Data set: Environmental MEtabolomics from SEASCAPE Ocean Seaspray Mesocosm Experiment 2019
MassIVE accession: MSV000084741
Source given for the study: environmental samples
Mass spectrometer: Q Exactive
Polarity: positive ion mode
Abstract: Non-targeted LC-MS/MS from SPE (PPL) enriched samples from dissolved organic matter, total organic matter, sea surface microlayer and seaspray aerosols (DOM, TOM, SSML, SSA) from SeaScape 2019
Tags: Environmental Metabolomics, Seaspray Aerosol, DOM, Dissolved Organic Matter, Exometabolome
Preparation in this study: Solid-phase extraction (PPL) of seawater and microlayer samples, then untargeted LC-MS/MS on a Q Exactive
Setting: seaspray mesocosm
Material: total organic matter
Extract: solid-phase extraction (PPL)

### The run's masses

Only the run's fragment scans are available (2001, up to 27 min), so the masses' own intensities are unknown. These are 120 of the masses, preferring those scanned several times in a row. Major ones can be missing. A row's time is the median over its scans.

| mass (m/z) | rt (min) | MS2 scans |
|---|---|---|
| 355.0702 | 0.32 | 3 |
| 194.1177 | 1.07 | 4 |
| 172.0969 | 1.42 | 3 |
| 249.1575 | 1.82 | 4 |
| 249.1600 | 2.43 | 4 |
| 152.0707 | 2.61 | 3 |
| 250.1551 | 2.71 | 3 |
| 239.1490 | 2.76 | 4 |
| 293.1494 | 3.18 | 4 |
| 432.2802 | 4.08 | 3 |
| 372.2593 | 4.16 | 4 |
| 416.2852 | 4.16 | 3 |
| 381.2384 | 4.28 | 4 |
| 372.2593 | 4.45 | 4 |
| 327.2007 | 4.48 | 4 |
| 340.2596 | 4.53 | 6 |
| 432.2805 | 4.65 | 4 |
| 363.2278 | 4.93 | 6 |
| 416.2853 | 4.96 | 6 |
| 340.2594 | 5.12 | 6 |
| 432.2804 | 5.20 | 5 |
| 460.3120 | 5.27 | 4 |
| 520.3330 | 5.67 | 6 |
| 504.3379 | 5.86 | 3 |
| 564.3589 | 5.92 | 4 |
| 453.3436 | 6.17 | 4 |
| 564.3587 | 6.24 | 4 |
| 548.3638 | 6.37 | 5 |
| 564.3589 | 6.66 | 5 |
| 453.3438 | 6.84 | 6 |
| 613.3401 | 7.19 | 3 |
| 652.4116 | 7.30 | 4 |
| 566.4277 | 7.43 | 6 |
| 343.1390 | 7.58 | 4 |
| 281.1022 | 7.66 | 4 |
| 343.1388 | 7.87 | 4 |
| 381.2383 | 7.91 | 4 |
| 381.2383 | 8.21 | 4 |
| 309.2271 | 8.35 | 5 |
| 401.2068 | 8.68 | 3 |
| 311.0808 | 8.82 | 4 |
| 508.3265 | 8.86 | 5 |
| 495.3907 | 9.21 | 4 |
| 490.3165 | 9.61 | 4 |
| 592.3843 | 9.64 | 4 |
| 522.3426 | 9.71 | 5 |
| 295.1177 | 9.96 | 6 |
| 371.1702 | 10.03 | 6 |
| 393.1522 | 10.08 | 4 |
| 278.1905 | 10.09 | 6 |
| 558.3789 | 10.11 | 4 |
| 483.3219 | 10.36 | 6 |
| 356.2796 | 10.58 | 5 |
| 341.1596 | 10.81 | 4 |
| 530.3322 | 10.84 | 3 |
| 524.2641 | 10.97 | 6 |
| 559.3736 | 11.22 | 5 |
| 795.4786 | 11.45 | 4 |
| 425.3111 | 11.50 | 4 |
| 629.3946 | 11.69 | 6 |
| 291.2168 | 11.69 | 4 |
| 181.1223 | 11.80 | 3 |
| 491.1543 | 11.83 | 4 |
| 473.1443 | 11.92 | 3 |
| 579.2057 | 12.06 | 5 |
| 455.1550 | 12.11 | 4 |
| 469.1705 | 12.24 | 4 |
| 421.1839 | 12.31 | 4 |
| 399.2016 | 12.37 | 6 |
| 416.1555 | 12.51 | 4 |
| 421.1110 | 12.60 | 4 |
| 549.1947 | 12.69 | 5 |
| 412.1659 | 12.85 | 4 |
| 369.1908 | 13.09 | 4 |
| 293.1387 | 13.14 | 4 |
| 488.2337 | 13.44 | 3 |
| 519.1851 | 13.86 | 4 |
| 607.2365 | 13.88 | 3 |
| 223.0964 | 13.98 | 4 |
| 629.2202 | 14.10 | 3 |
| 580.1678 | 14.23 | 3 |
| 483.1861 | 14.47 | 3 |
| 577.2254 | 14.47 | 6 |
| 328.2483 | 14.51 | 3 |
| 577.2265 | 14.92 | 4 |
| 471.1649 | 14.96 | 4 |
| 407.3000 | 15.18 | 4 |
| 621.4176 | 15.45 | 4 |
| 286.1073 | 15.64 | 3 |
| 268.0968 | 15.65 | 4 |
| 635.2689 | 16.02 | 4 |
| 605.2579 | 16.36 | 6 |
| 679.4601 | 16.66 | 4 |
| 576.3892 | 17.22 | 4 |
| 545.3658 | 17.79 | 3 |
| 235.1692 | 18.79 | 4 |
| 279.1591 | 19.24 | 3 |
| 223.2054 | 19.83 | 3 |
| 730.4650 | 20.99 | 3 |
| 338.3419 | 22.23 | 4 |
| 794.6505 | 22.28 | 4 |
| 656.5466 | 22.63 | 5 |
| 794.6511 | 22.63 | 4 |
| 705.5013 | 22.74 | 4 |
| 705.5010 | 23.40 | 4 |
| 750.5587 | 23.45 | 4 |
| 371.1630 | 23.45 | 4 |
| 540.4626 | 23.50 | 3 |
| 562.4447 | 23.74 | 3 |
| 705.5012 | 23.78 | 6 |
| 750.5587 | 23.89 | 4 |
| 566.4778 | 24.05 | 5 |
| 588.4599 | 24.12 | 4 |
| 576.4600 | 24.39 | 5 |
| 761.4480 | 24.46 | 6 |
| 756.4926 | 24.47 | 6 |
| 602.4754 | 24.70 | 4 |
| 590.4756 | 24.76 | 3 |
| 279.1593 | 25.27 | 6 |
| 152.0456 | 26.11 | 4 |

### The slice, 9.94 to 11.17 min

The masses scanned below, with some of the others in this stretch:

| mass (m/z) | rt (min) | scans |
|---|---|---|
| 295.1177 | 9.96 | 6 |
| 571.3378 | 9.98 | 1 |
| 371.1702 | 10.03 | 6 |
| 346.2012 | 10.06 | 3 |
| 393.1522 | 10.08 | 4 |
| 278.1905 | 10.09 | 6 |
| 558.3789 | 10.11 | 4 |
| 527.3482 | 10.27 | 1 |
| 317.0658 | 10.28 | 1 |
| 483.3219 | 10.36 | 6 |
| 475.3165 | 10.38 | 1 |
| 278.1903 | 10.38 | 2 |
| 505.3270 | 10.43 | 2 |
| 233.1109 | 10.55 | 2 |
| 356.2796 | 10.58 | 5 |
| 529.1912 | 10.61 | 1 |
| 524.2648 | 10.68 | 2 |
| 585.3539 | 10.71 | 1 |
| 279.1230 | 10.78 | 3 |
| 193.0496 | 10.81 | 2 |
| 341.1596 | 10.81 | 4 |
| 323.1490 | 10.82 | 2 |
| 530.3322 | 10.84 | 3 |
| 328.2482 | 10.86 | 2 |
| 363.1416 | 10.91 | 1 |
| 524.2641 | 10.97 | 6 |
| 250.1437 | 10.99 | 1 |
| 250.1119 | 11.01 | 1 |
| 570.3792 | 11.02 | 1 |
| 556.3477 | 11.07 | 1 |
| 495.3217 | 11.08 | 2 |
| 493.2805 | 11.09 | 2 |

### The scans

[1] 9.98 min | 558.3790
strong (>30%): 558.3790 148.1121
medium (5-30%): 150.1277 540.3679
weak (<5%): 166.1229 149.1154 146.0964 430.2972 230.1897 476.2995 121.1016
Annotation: Ion formula probably C33H52NO6+. This ion alone may not settle the call. (p = 0.70).
Peaks: m/z 146.0964 C10H12N+ | m/z 148.1121 C10H14N+ | m/z 150.1277 C10H16N+ | m/z 166.1229 C10H16NO+ | m/z 540.3679 C33H50NO5+ (H2O lost) | m/z 558.3790 precursor

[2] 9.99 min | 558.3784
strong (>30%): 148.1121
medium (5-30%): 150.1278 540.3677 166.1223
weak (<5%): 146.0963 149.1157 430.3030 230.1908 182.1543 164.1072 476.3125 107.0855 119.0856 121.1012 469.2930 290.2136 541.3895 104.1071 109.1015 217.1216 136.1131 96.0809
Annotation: Ion formula probably C33H52NO6+. This ion alone may not settle the call. (p = 0.66).
Peaks: m/z 146.0963 C10H12N+ | m/z 148.1121 C10H14N+ | m/z 150.1278 C10H16N+ | m/z 166.1223 C10H16NO+ | m/z 540.3677 C33H50NO5+ (H2O lost)

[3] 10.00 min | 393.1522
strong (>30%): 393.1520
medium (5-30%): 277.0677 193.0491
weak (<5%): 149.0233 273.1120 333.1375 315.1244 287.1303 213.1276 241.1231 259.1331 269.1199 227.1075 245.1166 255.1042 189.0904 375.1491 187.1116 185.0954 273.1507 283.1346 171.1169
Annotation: Ion formula probably C18H26NaO8+. (p = 0.60).
Peaks: m/z 149.0233 C8H5O3+ | m/z 171.1169 C13H15+ | m/z 185.0954 C13H13O+ | m/z 187.1116 C13H15O+ | m/z 189.0904 C12H13O2+ | m/z 193.0491 C10H9O4+ | m/z 213.1276 C15H17O+ | m/z 227.1075 C15H15O2+ | m/z 241.1231 C16H17O2+ | m/z 245.1166 C15H17O3+ | m/z 259.1331 C16H19O3+ | m/z 273.1120 C16H17O4+ | m/z 277.0677 C12H14NaO6+ | m/z 393.1520 precursor

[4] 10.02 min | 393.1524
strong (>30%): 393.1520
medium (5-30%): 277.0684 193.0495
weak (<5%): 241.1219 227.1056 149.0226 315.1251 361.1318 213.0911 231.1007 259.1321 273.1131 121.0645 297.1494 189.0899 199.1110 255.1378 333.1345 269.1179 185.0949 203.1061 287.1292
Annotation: Ion formula probably C18H26NaO8+. (p = 0.61).
Peaks: m/z 121.0645 C8H9O+ | m/z 149.0226 C8H5O3+ | m/z 193.0495 C10H9O4+ | m/z 199.1110 C14H15O+ | m/z 203.1061 C13H15O2+ | m/z 213.0911 C14H13O2+ | m/z 227.1056 C15H15O2+ | m/z 231.1007 C14H15O3+ | m/z 241.1219 C16H17O2+ | m/z 255.1378 C17H19O2+ | m/z 259.1321 C16H19O3+ | m/z 269.1179 C17H17O3+ | m/z 277.0684 C12H14NaO6+ | m/z 393.1520 precursor

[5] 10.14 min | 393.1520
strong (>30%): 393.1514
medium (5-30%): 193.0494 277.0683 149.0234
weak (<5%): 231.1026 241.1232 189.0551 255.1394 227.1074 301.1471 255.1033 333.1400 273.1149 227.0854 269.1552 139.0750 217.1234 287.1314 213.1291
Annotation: Ion formula probably C18H26NaO8+. (p = 0.51).
Peaks: m/z 139.0750 C8H11O2+ | m/z 149.0234 C8H5O3+ | m/z 189.0551 C11H9O3+ | m/z 193.0494 C10H9O4+ | m/z 227.1074 C15H15O2+ | m/z 277.0683 C12H14NaO6+ | m/z 393.1514 precursor

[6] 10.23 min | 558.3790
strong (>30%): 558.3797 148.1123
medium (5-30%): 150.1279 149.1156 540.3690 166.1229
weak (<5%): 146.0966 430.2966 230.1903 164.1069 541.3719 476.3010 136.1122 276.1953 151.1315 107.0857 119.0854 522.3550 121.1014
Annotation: By mass alone: 166.1229 C10H16NO+, 150.1279 C10H16N+, 148.1123 C10H14N+.

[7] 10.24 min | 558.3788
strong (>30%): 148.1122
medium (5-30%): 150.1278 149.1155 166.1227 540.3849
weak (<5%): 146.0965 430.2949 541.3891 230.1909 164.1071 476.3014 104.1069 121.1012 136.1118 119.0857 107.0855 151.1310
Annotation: Candidate ion formulas, none certain: C33H52NO6+ 0.88. If C33H52NO6+: assigned product ions: 166.1227 C10H16NO+, 150.1278 C10H16N+, 148.1122 C10H14N+, 146.0965 C10H12N+.

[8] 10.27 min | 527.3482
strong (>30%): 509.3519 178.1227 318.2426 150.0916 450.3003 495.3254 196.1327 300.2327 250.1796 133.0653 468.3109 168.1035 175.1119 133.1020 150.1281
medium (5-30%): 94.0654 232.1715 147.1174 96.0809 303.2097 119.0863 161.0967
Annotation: The ion is C31H47N2O5+. (p = 0.98).
Peaks: m/z 94.0654 C6H8N+ | m/z 96.0809 C6H10N+ | m/z 119.0863 C9H11+ | m/z 133.0653 C9H9O+ | m/z 133.1020 C10H13+ | m/z 147.1174 C11H15+ | m/z 150.0916 C9H12NO+ | m/z 150.1281 C10H16N+ | m/z 161.0967 C11H13O+ | m/z 175.1119 C12H15O+ | m/z 178.1227 C11H16NO+ | m/z 196.1327 C11H18NO2+ | m/z 250.1796 C15H24NO2+ | m/z 300.2327 C20H30NO+ | m/z 303.2097 C23H27+ | m/z 318.2426 C20H32NO2+ | m/z 450.3003 C29H40NO3+ (C2H7NO2 lost) | m/z 468.3109 C29H42NO4+ (C2H5NO lost)

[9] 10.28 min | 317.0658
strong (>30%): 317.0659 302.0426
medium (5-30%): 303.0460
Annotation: The ion is C16H13O7+. (p = 1.00). Likely class: Flavonoids.
Peaks: m/z 302.0426 C15H10O7+• | m/z 317.0659 precursor

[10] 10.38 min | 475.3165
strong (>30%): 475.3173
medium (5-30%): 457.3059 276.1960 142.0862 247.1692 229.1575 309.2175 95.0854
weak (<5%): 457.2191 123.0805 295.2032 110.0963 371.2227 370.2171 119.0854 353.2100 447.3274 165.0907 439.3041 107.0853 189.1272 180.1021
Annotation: The ion is C27H43N2O5+. (p = 0.96).
Peaks: m/z 95.0854 C7H11+ | m/z 107.0853 C8H11+ | m/z 110.0963 C7H12N+ | m/z 119.0854 C9H11+ | m/z 123.0805 C8H11O+ | m/z 142.0862 C7H12NO2+ | m/z 165.0907 C10H13O2+ | m/z 180.1021 C10H14NO2+ | m/z 189.1272 C13H17O+ | m/z 247.1692 C16H23O2+ | m/z 276.1960 C17H26NO2+ | m/z 309.2175 C17H29N2O3+ | m/z 371.2227 C23H31O4+ | m/z 457.3059 C27H41N2O4+ (H2O lost) | m/z 475.3173 precursor

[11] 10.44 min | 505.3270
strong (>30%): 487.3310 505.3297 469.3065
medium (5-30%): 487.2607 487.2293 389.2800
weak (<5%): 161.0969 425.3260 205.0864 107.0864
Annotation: The ion is C28H45N2O6+. This scan alone may not settle the call. Some main peaks are unassigned, so the spectrum may be mixed.

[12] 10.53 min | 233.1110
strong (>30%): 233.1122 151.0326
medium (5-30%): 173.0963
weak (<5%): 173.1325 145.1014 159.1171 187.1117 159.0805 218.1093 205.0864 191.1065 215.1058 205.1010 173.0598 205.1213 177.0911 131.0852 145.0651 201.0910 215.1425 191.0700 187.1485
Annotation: By mass alone: 173.1325 C13H17+, 159.1171 C12H15+, 145.1014 C11H13+. Candidate ion formulas, none certain: C13H17N2S+ 0.50.

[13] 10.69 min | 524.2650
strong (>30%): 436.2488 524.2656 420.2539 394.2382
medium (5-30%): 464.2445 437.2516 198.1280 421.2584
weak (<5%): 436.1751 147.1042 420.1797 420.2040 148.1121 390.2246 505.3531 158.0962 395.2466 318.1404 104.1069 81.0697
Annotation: Ion formula probably C30H38NO7+. (p = 0.69).
Peaks: m/z 198.1280 C14H16N+ | m/z 394.2382 C25H32NO3+ | m/z 420.2539 C27H34NO3+ | m/z 436.2488 C27H34NO4+ (C3H4O3 lost) | m/z 464.2445 C28H34NO5+ (C2H4O2 lost) | m/z 524.2656 precursor

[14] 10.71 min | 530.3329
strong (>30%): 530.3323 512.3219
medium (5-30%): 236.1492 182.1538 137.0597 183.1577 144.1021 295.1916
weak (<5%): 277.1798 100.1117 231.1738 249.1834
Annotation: Losses from the precursor: H2O to 512.3219. By mass alone: 144.1021 C7H14NO2+, 137.0597 C8H9O2+, 100.1117 C6H14N+.

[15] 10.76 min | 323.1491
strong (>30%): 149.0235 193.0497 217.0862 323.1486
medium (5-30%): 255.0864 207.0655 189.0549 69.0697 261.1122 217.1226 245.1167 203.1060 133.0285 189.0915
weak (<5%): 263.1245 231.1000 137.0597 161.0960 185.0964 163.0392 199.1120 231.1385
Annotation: C17H23O6+; most likely C17H22O6 as [M+H]+. No structure assigned. (p = 0.83). Likely class: Benzene and substituted derivatives.
Peaks: m/z 69.0697 C5H9+ | m/z 133.0285 C8H5O2+ | m/z 137.0597 C8H9O2+ | m/z 149.0235 C8H5O3+ | m/z 189.0549 C11H9O3+ | m/z 189.0915 C12H13O2+ | m/z 193.0497 C10H9O4+ | m/z 203.1060 C13H15O2+ | m/z 207.0655 C11H11O4+ | m/z 217.0862 C13H13O3+ | m/z 217.1226 C14H17O2+ | m/z 245.1167 C15H17O3+ (C2H6O3 lost) | m/z 255.0864 C12H15O6+ (C5H8 lost) | m/z 261.1122 C15H17O4+ (C2H6O2 lost) | m/z 323.1486 precursor

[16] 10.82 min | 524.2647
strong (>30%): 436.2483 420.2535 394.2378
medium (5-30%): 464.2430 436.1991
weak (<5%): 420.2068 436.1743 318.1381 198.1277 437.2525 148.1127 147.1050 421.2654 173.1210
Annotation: Ion formula probably C30H38NO7+. (p = 0.69).
Peaks: m/z 394.2378 C25H32NO3+ | m/z 420.2535 C27H34NO3+ | m/z 436.1743 C25H26NO6+ (C5H12O lost) | m/z 436.2483 C27H34NO4+ (C3H4O3 lost) | m/z 464.2430 C28H34NO5+ (C2H4O2 lost)

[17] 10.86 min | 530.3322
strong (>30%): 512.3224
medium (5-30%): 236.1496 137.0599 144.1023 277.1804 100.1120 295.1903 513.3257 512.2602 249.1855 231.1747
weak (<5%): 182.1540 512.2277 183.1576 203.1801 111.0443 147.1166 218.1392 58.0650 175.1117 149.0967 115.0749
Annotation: Ion formula probably C27H48NO9+. (p = 0.69).
Peaks: m/z 100.1120 C6H14N+ | m/z 137.0599 C8H9O2+ | m/z 144.1023 C7H14NO2+ | m/z 182.1540 C11H20NO+ | m/z 231.1747 C16H23O+ | m/z 236.1496 C10H22NO5+ | m/z 249.1855 C16H25O2+ | m/z 277.1804 C17H25O3+ | m/z 295.1903 C17H27O4+ | m/z 512.3224 C27H46NO8+ (H2O lost)

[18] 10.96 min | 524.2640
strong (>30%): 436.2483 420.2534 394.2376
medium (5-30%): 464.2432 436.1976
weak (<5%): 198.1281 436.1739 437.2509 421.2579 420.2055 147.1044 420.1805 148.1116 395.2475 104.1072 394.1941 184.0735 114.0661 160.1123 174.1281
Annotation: Ion formula probably C30H38NO7+. (p = 0.69).
Peaks: m/z 198.1281 C14H16N+ | m/z 394.2376 C25H32NO3+ | m/z 420.2534 C27H34NO3+ | m/z 436.2483 C27H34NO4+ (C3H4O3 lost) | m/z 464.2432 C28H34NO5+ (C2H4O2 lost)

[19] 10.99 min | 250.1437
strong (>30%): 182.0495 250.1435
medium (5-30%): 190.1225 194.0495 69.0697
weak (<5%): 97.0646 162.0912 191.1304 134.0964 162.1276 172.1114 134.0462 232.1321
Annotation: The ion is C14H20NO3+.

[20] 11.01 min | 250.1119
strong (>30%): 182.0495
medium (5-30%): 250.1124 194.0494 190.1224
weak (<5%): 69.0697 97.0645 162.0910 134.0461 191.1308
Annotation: [M+H]+ of C11H15N5S, probably N-(3-methylbut-2-enyl)-2-methylsulfanyl-7H-purin-6-amine, CSc1nc(NCC=C(C)C)c2[nH]cnc2n1. (p = 0.76). Likely class: Imidazopyrimidines.
Chance of each structure for C11H15N5S [M+H]+: N-(3-methylbut-2-enyl)-2-methylsulfanyl-7H-purin-6-amine, CSc1nc(NCC=C(C)C)c2[nH]cnc2n1, p=0.76 | something else, p=0.24
Peaks: m/z 69.0697 C5H9+ (piece *CC=C(C)C) | m/z 182.0495 C6H8N5S+ (piece *Nc1nc(SC)nc2nc[nH]c12) | m/z 194.0494 C7H8N5S+ (piece *CNc1nc(SC)nc2nc[nH]c12) | m/z 250.1124 precursor

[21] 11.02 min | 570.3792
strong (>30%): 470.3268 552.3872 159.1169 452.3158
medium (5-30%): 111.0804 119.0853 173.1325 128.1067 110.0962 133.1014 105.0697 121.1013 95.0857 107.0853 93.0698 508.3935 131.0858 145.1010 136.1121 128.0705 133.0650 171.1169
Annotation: The ion is C34H52NO6+. (p = 0.99).
Peaks: m/z 93.0698 C7H9+ | m/z 95.0857 C7H11+ | m/z 105.0697 C8H9+ | m/z 107.0853 C8H11+ | m/z 110.0962 C7H12N+ | m/z 111.0804 C7H11O+ | m/z 119.0853 C9H11+ | m/z 121.1013 C9H13+ | m/z 128.0705 C6H10NO2+ | m/z 128.1067 C7H14NO+ | m/z 131.0858 C10H11+ | m/z 133.0650 C9H9O+ | m/z 133.1014 C10H13+ | m/z 136.1121 C9H14N+ | m/z 145.1010 C11H13+ | m/z 159.1169 C12H15+ | m/z 171.1169 C13H15+ | m/z 173.1325 C13H17+ | m/z 452.3158 C29H42NO3+ | m/z 470.3268 C29H44NO4+

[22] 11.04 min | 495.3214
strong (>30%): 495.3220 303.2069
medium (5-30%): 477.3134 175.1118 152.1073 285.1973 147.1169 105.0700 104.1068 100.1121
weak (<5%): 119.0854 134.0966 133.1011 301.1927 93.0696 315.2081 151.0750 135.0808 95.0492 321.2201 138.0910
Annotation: The ion is C30H43N2O4+. (p = 0.97).
Peaks: m/z 93.0696 C7H9+ | m/z 100.1121 C6H14N+ | m/z 104.1068 C5H14NO+ | m/z 105.0700 C8H9+ | m/z 119.0854 C9H11+ | m/z 133.1011 C10H13+ | m/z 134.0966 C9H12N+ | m/z 147.1169 C11H15+ | m/z 152.1073 C9H14NO+ | m/z 175.1118 C12H15O+ | m/z 303.2069 C18H27N2O2+ | m/z 495.3220 precursor

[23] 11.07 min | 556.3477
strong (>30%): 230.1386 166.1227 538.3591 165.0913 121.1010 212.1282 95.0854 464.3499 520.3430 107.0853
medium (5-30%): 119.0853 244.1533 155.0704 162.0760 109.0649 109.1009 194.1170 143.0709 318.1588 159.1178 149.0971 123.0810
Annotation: The ion is C29H50NO9+. This scan alone may not settle the call. (p = 0.93).
Peaks: m/z 95.0854 C7H11+ | m/z 107.0853 C8H11+ | m/z 109.0649 C7H9O+ | m/z 109.1009 C8H13+ | m/z 119.0853 C9H11+ | m/z 121.1010 C9H13+ | m/z 123.0810 C8H11O+ | m/z 143.0709 C7H11O3+ | m/z 155.0704 C8H11O3+ | m/z 159.1178 C12H15+ | m/z 162.0760 C6H12NO4+ | m/z 165.0913 C10H13O2+ | m/z 166.1227 C10H16NO+ | m/z 194.1170 C11H16NO2+ | m/z 212.1282 C11H18NO3+ | m/z 230.1386 C11H20NO4+ | m/z 244.1533 C12H22NO4+ | m/z 464.3499 C28H48O5+•

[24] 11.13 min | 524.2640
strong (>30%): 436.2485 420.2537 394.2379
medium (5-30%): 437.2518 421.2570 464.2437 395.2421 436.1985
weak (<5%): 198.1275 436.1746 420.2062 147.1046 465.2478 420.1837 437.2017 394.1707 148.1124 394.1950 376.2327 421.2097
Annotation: Ion formula probably C30H38NO7+. (p = 0.69).
Peaks: m/z 198.1275 C14H16N+ | m/z 394.2379 C25H32NO3+ | m/z 420.2537 C27H34NO3+ | m/z 436.1746 C25H26NO6+ (C5H12O lost) | m/z 436.2485 C27H34NO4+ (C3H4O3 lost) | m/z 464.2437 C28H34NO5+ (C2H4O2 lost)

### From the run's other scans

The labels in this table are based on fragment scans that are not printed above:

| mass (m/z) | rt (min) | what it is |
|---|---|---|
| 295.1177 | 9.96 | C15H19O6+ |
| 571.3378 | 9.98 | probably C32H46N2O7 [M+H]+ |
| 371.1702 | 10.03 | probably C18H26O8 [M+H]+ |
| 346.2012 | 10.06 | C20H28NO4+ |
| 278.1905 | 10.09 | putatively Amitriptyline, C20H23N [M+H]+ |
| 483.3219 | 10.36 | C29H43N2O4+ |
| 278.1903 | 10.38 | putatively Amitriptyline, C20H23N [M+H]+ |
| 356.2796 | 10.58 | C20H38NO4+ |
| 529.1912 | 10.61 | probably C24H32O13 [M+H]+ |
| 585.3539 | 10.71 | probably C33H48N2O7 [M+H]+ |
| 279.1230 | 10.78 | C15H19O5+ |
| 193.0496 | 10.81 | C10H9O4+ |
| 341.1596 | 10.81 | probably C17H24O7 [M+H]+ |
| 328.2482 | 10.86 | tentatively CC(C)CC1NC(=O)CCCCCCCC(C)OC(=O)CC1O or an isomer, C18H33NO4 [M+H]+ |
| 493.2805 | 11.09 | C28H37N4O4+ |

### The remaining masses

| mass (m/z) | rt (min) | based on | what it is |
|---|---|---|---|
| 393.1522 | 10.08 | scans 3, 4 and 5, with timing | probably [M+Na]+ of the molecule that gives 371.1702 (C18H26O8) |
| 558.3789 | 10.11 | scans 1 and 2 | tentatively C33H52NO6+ |
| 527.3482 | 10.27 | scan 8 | C31H47N2O5+ |
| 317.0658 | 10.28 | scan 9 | C16H13O7+ |
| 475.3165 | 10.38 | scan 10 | C27H43N2O5+ |
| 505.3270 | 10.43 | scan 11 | probably C28H45N2O6+ (the spectrum may be mixed) |
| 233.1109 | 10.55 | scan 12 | unknown |
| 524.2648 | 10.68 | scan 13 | tentatively C30H38NO7+ |
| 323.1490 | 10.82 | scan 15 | probably C17H22O6 [M+H]+ |
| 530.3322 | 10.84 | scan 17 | tentatively C27H48NO9+ |
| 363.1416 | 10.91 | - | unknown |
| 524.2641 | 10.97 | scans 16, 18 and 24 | tentatively C30H38NO7+ |
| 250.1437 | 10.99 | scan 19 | probably C14H20NO3+ |
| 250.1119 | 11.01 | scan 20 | likely N-(3-methylbut-2-enyl)-2-methylsulfanyl-7H-purin-6-amine, C11H15N5S [M+H]+ |
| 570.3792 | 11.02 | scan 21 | C34H52NO6+ |
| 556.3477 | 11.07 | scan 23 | probably C29H50NO9+ |
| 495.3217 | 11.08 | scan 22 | C30H43N2O4+ |

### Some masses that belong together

- At 10.03 min, 2 masses probably come from one molecule, C18H26O8: 371.1702 [M+H]+ and 393.1522 [M+Na]+.